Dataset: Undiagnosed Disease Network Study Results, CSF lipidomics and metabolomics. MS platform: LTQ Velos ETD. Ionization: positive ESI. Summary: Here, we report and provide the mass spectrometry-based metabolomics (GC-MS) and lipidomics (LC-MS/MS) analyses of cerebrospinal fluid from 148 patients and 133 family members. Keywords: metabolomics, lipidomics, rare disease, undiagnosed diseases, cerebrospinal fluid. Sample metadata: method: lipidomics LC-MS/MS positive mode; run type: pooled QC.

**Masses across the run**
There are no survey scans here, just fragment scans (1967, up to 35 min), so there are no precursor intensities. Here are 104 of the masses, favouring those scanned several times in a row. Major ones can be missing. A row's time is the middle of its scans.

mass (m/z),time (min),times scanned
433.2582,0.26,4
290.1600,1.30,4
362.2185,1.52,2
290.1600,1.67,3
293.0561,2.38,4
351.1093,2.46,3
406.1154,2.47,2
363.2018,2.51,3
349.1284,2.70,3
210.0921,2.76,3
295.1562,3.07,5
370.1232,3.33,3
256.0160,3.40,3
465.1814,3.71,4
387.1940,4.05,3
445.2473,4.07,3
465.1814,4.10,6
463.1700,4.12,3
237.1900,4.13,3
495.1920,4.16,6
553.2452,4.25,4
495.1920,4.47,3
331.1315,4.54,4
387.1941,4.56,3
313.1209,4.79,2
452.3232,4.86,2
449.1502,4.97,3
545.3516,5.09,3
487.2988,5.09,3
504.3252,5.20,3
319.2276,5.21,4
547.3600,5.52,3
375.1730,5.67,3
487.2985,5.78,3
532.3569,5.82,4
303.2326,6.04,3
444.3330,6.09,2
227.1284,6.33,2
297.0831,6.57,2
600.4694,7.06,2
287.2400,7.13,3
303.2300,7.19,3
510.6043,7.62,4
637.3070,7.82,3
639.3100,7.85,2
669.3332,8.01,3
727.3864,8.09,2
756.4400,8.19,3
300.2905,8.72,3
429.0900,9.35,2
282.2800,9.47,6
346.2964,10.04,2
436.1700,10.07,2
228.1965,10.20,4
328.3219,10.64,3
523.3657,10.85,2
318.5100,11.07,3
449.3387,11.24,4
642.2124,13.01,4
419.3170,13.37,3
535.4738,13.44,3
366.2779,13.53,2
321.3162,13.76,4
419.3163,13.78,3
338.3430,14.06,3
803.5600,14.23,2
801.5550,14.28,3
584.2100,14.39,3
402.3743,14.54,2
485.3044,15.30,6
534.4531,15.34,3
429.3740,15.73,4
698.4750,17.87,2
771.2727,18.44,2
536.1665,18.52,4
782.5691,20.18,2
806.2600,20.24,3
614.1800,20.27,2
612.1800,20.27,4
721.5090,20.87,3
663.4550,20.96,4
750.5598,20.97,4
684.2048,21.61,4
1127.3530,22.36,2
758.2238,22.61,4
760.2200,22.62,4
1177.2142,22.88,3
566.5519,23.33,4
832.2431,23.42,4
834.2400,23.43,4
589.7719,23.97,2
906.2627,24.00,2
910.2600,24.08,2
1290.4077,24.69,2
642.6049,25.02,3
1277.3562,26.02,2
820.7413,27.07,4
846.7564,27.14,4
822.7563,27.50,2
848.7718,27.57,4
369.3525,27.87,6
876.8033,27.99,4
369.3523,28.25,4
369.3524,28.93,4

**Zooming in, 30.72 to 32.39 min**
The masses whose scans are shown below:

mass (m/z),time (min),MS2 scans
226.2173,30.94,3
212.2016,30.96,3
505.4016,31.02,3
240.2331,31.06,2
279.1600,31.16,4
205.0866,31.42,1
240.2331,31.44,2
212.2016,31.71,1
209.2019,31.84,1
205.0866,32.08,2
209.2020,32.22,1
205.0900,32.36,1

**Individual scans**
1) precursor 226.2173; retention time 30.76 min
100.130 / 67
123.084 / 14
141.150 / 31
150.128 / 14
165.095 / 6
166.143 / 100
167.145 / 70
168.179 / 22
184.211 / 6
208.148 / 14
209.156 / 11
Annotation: Tentative composition C14H28NO+. A better scan would help confirm this.

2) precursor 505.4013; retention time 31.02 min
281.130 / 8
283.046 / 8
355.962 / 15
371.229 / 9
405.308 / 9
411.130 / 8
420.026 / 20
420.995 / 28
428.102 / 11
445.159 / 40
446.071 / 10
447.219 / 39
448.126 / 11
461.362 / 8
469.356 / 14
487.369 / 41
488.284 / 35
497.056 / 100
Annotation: Tentative composition C30H53N2O4+. A better scan would help confirm this.

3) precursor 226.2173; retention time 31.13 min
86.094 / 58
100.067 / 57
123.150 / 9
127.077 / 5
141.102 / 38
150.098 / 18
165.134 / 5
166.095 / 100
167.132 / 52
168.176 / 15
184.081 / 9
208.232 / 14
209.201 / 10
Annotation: Tentative composition C14H28NO+. A better scan would help confirm this.

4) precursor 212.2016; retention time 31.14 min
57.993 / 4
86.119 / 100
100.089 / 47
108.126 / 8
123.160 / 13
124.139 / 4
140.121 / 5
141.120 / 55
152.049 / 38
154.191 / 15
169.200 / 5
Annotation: Tentative composition C13H26NO+.

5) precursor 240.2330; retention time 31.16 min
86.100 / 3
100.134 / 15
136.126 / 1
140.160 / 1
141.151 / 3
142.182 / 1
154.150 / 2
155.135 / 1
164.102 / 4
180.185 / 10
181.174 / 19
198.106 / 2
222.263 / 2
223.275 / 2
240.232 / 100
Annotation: Tentative composition C15H30NO+. A better scan would help confirm this.

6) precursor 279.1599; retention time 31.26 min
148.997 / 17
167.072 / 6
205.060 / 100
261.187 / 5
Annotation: The ion is C16H23O4+. A better scan would help confirm this. Much of the strong signal is not assigned to this ion.

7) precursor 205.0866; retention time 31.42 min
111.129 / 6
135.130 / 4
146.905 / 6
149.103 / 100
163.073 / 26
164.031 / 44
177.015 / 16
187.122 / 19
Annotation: Tentative composition C12H13O3+. A better scan would help confirm this. Much of the strong signal is not assigned to this ion.

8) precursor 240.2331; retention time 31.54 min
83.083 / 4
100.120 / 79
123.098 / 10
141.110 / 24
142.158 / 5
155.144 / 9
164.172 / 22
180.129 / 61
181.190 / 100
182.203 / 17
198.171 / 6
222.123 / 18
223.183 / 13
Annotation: Tentative composition C15H30NO+. A better scan would help confirm this.

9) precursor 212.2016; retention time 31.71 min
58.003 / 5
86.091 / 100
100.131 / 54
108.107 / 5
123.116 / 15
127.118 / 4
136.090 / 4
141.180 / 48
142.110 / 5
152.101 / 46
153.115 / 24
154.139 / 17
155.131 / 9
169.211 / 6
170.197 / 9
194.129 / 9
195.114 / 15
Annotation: Tentative composition C13H26NO+.

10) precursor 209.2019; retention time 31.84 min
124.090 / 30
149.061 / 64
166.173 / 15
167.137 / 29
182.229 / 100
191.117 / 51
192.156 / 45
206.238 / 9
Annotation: Tentative composition C13H25N2+. A better scan would help confirm this.

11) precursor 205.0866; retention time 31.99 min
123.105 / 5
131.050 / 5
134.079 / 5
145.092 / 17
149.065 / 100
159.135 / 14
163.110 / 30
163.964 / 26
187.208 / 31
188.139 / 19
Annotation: Tentative composition C12H13O3+. A better scan would help confirm this. Much of the strong signal is not assigned to this ion.

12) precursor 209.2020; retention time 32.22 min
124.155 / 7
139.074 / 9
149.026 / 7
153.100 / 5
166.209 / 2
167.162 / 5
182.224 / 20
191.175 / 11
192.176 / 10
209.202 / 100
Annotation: Tentative composition C13H25N2+. A better scan would help confirm this.

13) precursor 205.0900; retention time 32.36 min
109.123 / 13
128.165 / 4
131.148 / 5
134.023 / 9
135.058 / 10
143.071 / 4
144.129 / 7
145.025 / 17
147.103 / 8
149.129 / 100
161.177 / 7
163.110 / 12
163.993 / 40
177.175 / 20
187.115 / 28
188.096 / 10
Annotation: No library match. Formula: undetermined.

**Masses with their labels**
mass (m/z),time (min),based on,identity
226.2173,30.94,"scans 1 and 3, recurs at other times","tentatively C14H28NO+ (perhaps background, or a peak's tail)"
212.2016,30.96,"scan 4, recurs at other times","tentatively C13H26NO+ (perhaps background, or a peak's tail)"
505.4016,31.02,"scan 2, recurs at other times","tentatively C30H53N2O4+ (perhaps background, or a peak's tail)"
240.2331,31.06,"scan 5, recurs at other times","tentatively C15H30NO+ (perhaps background, or a peak's tail)"
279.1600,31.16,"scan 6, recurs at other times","probably C16H23O4+ (the spectrum may be mixed) (perhaps background, or a peak's tail)"
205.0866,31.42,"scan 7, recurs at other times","tentatively C12H13O3+ (the spectrum may be mixed) (perhaps background, or a peak's tail)"
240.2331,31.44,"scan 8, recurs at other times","tentatively C15H30NO+ (perhaps background, or a peak's tail)"
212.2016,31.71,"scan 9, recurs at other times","tentatively C13H26NO+ (perhaps background, or a peak's tail)"
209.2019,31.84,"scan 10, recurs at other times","tentatively C13H25N2+ (perhaps background, or a peak's tail)"
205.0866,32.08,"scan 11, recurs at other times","tentatively C12H13O3+ (the spectrum may be mixed) (perhaps background, or a peak's tail)"
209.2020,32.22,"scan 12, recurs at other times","tentatively C13H25N2+ (perhaps background, or a peak's tail)"
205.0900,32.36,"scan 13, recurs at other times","unknown (perhaps background, or a peak's tail)"